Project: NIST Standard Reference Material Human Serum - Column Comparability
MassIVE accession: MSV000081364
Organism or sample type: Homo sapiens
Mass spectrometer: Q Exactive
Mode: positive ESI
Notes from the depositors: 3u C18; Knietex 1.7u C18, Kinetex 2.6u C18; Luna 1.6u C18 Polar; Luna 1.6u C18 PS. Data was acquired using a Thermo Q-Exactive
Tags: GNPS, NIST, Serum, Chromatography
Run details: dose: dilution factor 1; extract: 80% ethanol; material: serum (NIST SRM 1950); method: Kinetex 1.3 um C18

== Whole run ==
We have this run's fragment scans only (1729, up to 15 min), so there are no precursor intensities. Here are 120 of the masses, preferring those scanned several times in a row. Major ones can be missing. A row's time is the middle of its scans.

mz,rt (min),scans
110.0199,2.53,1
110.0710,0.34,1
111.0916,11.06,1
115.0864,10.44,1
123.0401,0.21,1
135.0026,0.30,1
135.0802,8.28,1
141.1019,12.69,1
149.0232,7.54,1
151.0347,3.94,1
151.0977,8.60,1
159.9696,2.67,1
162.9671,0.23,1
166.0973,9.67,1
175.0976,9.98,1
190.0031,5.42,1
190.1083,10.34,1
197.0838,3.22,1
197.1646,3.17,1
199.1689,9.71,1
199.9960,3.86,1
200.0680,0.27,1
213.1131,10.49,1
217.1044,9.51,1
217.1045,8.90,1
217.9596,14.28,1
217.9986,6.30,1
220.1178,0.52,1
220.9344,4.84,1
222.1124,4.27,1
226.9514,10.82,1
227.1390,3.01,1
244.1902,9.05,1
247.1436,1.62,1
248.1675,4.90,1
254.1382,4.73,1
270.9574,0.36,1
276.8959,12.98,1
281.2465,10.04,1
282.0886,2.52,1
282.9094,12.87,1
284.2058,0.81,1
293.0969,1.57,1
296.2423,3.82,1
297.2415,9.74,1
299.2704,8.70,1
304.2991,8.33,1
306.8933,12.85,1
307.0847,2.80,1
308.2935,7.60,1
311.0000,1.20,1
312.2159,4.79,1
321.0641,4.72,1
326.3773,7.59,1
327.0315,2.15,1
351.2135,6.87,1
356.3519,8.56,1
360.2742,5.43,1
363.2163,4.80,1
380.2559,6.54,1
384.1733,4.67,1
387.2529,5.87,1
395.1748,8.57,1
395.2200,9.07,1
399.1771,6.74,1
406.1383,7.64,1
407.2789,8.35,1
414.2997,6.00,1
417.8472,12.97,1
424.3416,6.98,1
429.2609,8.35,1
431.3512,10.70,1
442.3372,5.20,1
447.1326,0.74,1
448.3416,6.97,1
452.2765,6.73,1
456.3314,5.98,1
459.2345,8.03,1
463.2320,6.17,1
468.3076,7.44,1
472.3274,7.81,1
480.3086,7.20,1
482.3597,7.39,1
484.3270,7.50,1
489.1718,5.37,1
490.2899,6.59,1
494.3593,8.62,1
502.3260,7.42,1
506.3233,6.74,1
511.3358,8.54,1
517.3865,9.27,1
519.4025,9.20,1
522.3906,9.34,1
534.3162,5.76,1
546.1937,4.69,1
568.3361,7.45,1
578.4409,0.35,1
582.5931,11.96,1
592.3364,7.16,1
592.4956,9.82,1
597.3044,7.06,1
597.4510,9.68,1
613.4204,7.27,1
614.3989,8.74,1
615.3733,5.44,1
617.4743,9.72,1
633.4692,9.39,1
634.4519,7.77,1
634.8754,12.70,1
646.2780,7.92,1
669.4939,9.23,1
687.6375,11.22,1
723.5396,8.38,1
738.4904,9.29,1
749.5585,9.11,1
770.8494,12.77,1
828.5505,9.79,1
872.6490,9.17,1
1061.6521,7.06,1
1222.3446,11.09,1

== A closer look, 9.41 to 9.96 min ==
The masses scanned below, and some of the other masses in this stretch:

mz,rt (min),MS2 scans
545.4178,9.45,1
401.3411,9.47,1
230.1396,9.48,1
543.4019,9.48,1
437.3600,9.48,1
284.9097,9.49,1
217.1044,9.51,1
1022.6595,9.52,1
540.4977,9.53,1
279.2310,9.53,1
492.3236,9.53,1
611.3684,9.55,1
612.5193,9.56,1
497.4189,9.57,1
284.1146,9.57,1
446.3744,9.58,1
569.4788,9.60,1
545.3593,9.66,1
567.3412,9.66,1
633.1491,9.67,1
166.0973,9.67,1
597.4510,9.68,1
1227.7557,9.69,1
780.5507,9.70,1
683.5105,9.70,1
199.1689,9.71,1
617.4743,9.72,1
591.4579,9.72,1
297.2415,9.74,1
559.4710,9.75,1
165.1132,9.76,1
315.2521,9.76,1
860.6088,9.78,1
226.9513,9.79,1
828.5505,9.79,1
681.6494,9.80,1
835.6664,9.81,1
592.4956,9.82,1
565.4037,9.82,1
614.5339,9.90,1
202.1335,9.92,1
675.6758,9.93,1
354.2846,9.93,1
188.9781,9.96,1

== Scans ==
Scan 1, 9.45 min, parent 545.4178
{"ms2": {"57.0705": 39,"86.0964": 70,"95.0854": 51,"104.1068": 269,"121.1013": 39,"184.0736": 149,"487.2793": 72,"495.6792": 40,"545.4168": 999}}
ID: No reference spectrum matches. No formula scored well. Small ions: 121.1013 C9H13+, 104.1068 C5H14NO+, 95.0854 C7H11+, 86.0964 C5H12N+, 57.0705 C4H9+. Possible markers: 104.1068 (choline).

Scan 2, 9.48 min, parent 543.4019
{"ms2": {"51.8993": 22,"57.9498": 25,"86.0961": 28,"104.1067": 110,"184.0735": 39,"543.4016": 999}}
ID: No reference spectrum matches. No formula scored well. Small ions: 104.1067 C5H14NO+, 86.0961 C5H12N+. Possible markers: 104.1067 (choline).

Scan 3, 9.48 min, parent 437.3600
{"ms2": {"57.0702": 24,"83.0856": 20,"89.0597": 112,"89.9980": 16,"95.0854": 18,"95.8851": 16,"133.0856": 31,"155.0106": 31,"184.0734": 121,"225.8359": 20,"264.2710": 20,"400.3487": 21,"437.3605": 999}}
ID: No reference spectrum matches. No formula scored well. Small ions: 133.0856 C6H13O3+, 95.0854 C7H11+, 89.0597 C4H9O2+, 83.0856 C6H11+, 57.0702 C4H9+. Possible markers: 133.0856 (polyethylene glycol unit), 89.0597 (polyethylene glycol unit).

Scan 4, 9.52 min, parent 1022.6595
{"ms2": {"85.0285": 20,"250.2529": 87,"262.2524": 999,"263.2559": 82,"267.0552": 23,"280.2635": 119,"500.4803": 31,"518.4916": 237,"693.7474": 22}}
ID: Likely formula C52H95NO18 ([M+H]+, ion C52H96NO18+).
Assigned peaks: m/z 250.2529 C17H32N+ | m/z 262.2524 C18H32N+ | m/z 280.2635 C18H34NO+ | m/z 518.4916 C34H64NO2+
Ranked candidates for C52H95NO18 [M+H]+: CCCCCCCCCC=CCCC=CC(O)C(COC1OC(CO)C(OC2OC(CO)C(OC3OC(CO)C(O)C(O)C3O)C(O)C2O)C(O)C1O)NC(=O)CCCCCCCCCCCCCCC: 0.10 | something else: 0.90

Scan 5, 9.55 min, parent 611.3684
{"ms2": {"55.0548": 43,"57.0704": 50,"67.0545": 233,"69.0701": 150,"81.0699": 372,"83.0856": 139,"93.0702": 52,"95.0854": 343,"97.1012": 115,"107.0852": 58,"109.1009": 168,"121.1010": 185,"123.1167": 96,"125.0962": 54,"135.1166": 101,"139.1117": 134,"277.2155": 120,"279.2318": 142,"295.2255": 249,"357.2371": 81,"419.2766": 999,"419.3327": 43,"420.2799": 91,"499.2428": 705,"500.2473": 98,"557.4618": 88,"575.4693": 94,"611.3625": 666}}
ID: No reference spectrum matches. Candidate ion formulas, none certain: C35H51N2O7+, score 0.27. Small ions: 139.1117 C9H15O+, 135.1166 C10H15+, 125.0962 C8H13O+, 123.1167 C9H15+, 121.1010 C9H13+, 109.1009 C8H13+, 107.0852 C8H11+, 97.1012 C7H13+, 95.0854 C7H11+, 93.0702 C7H9+, 83.0856 C6H11+, 81.0699 C6H9+, 69.0701 C5H9+, 67.0545 C5H7+.

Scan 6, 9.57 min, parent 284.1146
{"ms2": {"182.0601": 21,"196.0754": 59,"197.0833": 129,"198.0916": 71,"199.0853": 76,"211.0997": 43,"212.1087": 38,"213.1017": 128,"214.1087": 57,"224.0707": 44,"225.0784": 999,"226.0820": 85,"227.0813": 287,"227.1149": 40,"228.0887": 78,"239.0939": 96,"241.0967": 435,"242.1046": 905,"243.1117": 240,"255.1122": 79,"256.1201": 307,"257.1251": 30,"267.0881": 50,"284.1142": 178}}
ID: Likely formula C14H13N5O2 ([M+H]+, ion C14H14N5O2+).

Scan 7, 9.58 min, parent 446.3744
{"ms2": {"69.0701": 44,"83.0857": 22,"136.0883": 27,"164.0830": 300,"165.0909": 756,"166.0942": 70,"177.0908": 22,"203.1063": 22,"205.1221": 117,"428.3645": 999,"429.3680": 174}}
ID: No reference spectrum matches. Candidate ion formulas, none certain: C27H48N3O2+, score 0.80. The first would be C27H47N3O2 as [M+H]+. Under C27H48N3O2+: assigned ions: 428.3645 C27H46N3O+, 205.1221 C13H17O2+, 165.0909 C10H13O2+, 69.0701 C5H9+. Neutral losses: H2O to 428.3645.

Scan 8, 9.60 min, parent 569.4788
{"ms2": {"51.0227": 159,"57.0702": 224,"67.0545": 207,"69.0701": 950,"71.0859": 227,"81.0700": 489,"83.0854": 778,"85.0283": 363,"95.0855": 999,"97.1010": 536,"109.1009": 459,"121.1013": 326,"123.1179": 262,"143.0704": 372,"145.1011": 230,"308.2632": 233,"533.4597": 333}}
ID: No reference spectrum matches. Candidate ion formulas, none certain: C34H65O6+, score 0.29; C33H66N2O3P+, score 0.15. Neutral losses: 2 H2O to 533.4597. Small ions: 145.1011 C11H13+, 143.0704 C7H11O3+, 121.1013 C9H13+, 109.1009 C8H13+, 97.1010 C7H13+, 95.0855 C7H11+, 85.0283 C4H5O2+, 83.0854 C6H11+, 81.0700 C6H9+, 71.0859 C5H11+, 69.0701 C5H9+, 67.0545 C5H7+, 57.0702 C4H9+, 51.0227 C4H3+.

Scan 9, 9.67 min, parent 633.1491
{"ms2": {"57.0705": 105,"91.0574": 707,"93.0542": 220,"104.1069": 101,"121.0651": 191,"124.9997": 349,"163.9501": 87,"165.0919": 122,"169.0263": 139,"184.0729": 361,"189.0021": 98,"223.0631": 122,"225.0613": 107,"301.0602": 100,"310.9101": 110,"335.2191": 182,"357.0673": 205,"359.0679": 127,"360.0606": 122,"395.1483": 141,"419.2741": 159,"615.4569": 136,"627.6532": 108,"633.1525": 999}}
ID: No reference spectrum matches. No formula scored well. Small ions: 121.0651 C8H9O+, 104.1069 C5H14NO+, 93.0542 C3H9O3+, 57.0705 C4H9+.

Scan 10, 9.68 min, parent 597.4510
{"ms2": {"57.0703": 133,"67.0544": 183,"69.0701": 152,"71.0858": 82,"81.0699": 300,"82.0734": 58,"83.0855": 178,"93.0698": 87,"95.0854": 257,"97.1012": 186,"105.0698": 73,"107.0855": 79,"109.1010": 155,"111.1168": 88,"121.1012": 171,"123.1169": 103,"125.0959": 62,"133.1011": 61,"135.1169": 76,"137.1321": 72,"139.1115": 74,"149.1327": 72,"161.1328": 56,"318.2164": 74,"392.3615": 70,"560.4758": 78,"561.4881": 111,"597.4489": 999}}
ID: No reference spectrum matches. Candidate ion formulas, none certain: C38H61O5+, score 0.74. Under C38H61O5+: assigned ions: 161.1328 C12H17+, 149.1327 C11H17+, 139.1115 C9H15O+, 137.1321 C10H17+, 135.1169 C10H15+, 133.1011 C10H13+, 125.0959 C8H13O+, 123.1169 C9H15+, 121.1012 C9H13+, 111.1168 C8H15+, 109.1010 C8H13+, 107.0855 C8H11+, 105.0698 C8H9+, 97.1012 C7H13+, 95.0854 C7H11+, 93.0698 C7H9+, 83.0855 C6H11+, 81.0699 C6H9+, 71.0858 C5H11+, 69.0701 C5H9+, 67.0544 C5H7+, 57.0703 C4H9+.

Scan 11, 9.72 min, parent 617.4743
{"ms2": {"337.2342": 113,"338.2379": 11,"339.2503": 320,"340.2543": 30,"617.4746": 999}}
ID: Best ion formula, uncertain: C36H66NaO6+.
Assigned peaks: m/z 337.2342 C18H34NaO4+ | m/z 339.2503 C18H36NaO4+ | m/z 617.4746 C36H66NaO6+ (precursor)

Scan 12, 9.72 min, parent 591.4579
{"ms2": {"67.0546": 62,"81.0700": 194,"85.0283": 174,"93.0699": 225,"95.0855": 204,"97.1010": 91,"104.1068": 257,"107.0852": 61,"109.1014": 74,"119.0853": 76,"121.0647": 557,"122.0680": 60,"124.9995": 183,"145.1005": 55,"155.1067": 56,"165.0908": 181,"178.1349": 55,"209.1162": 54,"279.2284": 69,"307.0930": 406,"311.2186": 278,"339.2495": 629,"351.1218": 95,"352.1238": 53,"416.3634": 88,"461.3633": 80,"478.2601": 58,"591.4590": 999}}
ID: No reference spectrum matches. No formula scored well. Small ions: 155.1067 C9H15O2+, 145.1005 C11H13+, 121.0647 C8H9O+, 119.0853 C9H11+, 109.1014 C8H13+, 107.0852 C8H11+, 104.1068 C5H14NO+, 97.1010 C7H13+, 95.0855 C7H11+, 93.0699 C7H9+, 85.0283 C4H5O2+, 81.0700 C6H9+, 67.0546 C5H7+. Possible markers: 104.1068 (choline).

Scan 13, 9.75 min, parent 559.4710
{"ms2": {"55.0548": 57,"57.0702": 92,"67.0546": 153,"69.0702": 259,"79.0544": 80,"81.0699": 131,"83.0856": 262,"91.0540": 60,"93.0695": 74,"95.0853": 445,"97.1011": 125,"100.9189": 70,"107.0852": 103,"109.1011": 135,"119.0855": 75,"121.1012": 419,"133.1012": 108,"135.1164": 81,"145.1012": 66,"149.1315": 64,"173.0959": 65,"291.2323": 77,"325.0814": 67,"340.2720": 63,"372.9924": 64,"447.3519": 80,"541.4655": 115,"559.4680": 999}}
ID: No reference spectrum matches. Candidate ion formulas, none certain: C36H63O4+, score 0.82. The first would be C36H62O4 as [M+H]+. Under C36H63O4+: peaks explained: 291.2323 C19H31O2+, 173.0959 C12H13O+, 149.1315 C11H17+, 145.1012 C11H13+, 135.1164 C10H15+, 133.1012 C10H13+, 121.1012 C9H13+, 119.0855 C9H11+, 109.1011 C8H13+, 107.0852 C8H11+, 97.1011 C7H13+, 95.0853 C7H11+, 93.0695 C7H9+, 91.0540 C7H7+, 83.0856 C6H11+, 81.0699 C6H9+, 79.0544 C6H7+, 69.0702 C5H9+, 67.0546 C5H7+, 57.0702 C4H9+, 55.0548 C4H7+.

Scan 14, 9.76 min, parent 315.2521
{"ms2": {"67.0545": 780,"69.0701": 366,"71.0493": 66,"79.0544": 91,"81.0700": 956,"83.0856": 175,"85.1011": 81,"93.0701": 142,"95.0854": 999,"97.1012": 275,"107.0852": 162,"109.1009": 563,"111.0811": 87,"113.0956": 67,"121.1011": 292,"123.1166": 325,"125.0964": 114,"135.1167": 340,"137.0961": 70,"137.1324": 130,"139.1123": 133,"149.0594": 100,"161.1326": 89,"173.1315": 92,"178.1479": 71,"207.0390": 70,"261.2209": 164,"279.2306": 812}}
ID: A weak lead: FA 18:1;O2, C18H34O4, [M+H]+.
Assigned peaks: m/z 67.0545 C5H7+ | m/z 69.0701 C5H9+ | m/z 71.0493 C4H7O+ | m/z 79.0544 C6H7+ | m/z 81.0700 C6H9+ | m/z 83.0856 C6H11+ | m/z 85.1011 C6H13+ | m/z 93.0701 C7H9+ | m/z 95.0854 C7H11+ | m/z 97.1012 C7H13+ | m/z 107.0852 C8H11+ | m/z 109.1009 C8H13+ | m/z 111.0811 C7H11O+ | m/z 113.0956 C7H13O+ | m/z 121.1011 C9H13+ | m/z 123.1166 C9H15+ loss of C9H20O4 | m/z 125.0964 C8H13O+ loss of C10H22O3 | m/z 135.1167 C10H15+ | m/z 137.0961 C9H13O+ | m/z 137.1324 C10H17+ loss of C8H18O4 | m/z 139.1123 C9H15O+ loss of C9H20O3 | m/z 161.1326 C12H17+ | m/z 173.1315 C13H17+ | m/z 261.2209 C18H29O+ loss of 3 H2O | m/z 279.2306 C18H31O2+ loss of 2 H2O

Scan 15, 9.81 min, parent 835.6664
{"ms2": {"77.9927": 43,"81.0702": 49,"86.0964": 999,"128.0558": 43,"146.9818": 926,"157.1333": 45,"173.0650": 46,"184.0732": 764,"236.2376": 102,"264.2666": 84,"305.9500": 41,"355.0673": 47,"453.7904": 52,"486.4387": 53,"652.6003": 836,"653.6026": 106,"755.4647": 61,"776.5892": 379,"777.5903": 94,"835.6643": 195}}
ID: Likely formula C47H93N2O6P ([M+Na]+, ion C47H93N2NaO6P+).
Assigned peaks: m/z 81.0702 C6H9+ | m/z 86.0964 C5H12N+ | m/z 146.9818 C2H5NaO4P+ | m/z 157.1333 C8H17N2O+ | m/z 236.2376 C16H30N+ | m/z 264.2666 C16H35NNa+ | m/z 776.5892 C44H84NNaO6P+ loss of C3H9N | m/z 835.6643 C47H93N2NaO6P+ (precursor)

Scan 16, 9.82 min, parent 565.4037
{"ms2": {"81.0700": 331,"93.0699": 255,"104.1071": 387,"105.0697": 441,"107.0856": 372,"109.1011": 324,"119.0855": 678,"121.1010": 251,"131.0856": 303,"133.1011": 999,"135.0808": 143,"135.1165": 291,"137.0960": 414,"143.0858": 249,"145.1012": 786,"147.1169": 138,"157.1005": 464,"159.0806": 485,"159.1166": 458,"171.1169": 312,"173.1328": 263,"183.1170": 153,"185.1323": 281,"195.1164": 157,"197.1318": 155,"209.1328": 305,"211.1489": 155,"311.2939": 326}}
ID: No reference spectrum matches. Candidate ion formulas, none certain: C28H57N2O9+, score 0.09. Small ions: 173.1328 C13H17+, 171.1169 C13H15+, 159.1166 C12H15+, 157.1005 C12H13+, 147.1169 C11H15+, 145.1012 C11H13+, 143.0858 C11H11+, 137.0960 C9H13O+, 135.1165 C10H15+, 135.0808 C9H11O+, 133.1011 C10H13+, 131.0856 C10H11+, 121.1010 C9H13+, 119.0855 C9H11+, 109.1011 C8H13+, 107.0856 C8H11+, 105.0697 C8H9+, 104.1071 C5H14NO+, 93.0699 C7H9+, 81.0700 C6H9+. Possible markers: 104.1071 (choline).

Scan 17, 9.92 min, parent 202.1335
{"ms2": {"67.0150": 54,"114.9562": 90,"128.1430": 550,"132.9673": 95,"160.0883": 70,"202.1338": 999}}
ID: Best ion formula, uncertain: C12H16N3+.

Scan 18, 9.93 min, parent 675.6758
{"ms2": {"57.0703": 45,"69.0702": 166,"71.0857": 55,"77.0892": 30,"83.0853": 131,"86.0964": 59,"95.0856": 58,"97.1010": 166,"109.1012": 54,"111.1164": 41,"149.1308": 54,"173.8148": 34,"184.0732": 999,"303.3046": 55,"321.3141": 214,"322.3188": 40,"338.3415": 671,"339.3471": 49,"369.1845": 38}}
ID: The ion at 338.3415 would be the monomer if this is a proton-bound dimer. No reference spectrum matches. No formula scored well. Small ions: 109.1012 C8H13+, 97.1010 C7H13+, 95.0856 C7H11+, 86.0964 C5H12N+, 83.0853 C6H11+, 71.0857 C5H11+, 69.0702 C5H9+.

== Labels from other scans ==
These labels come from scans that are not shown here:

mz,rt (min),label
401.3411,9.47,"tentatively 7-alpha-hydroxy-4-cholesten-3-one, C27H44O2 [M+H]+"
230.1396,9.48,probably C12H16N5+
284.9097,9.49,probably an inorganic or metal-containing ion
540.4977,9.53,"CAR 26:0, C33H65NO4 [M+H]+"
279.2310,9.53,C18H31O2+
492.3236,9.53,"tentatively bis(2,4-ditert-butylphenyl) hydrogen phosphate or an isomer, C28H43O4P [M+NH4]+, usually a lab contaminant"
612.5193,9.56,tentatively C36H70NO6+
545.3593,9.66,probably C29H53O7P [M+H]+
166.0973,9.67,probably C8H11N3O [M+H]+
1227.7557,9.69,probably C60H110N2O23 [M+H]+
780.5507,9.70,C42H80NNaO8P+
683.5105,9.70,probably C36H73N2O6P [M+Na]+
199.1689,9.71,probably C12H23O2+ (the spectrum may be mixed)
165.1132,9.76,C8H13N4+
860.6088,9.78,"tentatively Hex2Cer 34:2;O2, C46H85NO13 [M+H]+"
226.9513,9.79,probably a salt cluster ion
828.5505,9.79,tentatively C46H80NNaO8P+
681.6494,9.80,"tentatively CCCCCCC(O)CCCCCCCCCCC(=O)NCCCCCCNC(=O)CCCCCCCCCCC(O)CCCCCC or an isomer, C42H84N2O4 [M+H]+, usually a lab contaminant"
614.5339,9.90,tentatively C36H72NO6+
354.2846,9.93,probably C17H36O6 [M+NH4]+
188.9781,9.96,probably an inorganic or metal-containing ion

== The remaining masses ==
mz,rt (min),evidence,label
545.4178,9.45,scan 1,unknown
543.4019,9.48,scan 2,unknown
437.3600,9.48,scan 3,unknown
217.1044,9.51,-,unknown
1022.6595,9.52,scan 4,probably C52H95NO18 [M+H]+
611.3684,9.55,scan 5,unknown
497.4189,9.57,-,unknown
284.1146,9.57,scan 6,probably C14H13N5O2 [M+H]+
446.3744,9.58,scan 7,unknown
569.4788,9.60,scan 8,unknown
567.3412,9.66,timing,probably [M+Na]+ of the molecule that gives 545.3593 (C29H53O7P)
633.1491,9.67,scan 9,unknown
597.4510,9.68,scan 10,unknown
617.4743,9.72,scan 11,tentatively C36H66NaO6+
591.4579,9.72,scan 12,unknown
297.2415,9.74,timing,probably [M+H-H2O]+ of the molecule that gives 315.2521 (tentatively FA 18:1;O2)
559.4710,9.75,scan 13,unknown
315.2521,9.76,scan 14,"tentatively FA 18:1;O2, C18H34O4 [M+H]+"
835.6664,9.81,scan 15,probably C47H93N2O6P [M+Na]+
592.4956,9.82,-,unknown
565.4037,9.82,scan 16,unknown
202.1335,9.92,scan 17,tentatively C12H16N3+
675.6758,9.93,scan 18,unknown

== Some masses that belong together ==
- At 9.66 min, 2 masses probably come from one molecule, C29H53O7P: 545.3593 [M+H]+ and 567.3412 [M+Na]+.
- At 9.76 min, 2 masses probably come from one molecule, tentatively FA 18:1;O2 (C18H34O4): 315.2521 [M+H]+ and 297.2415 [M+H-H2O]+.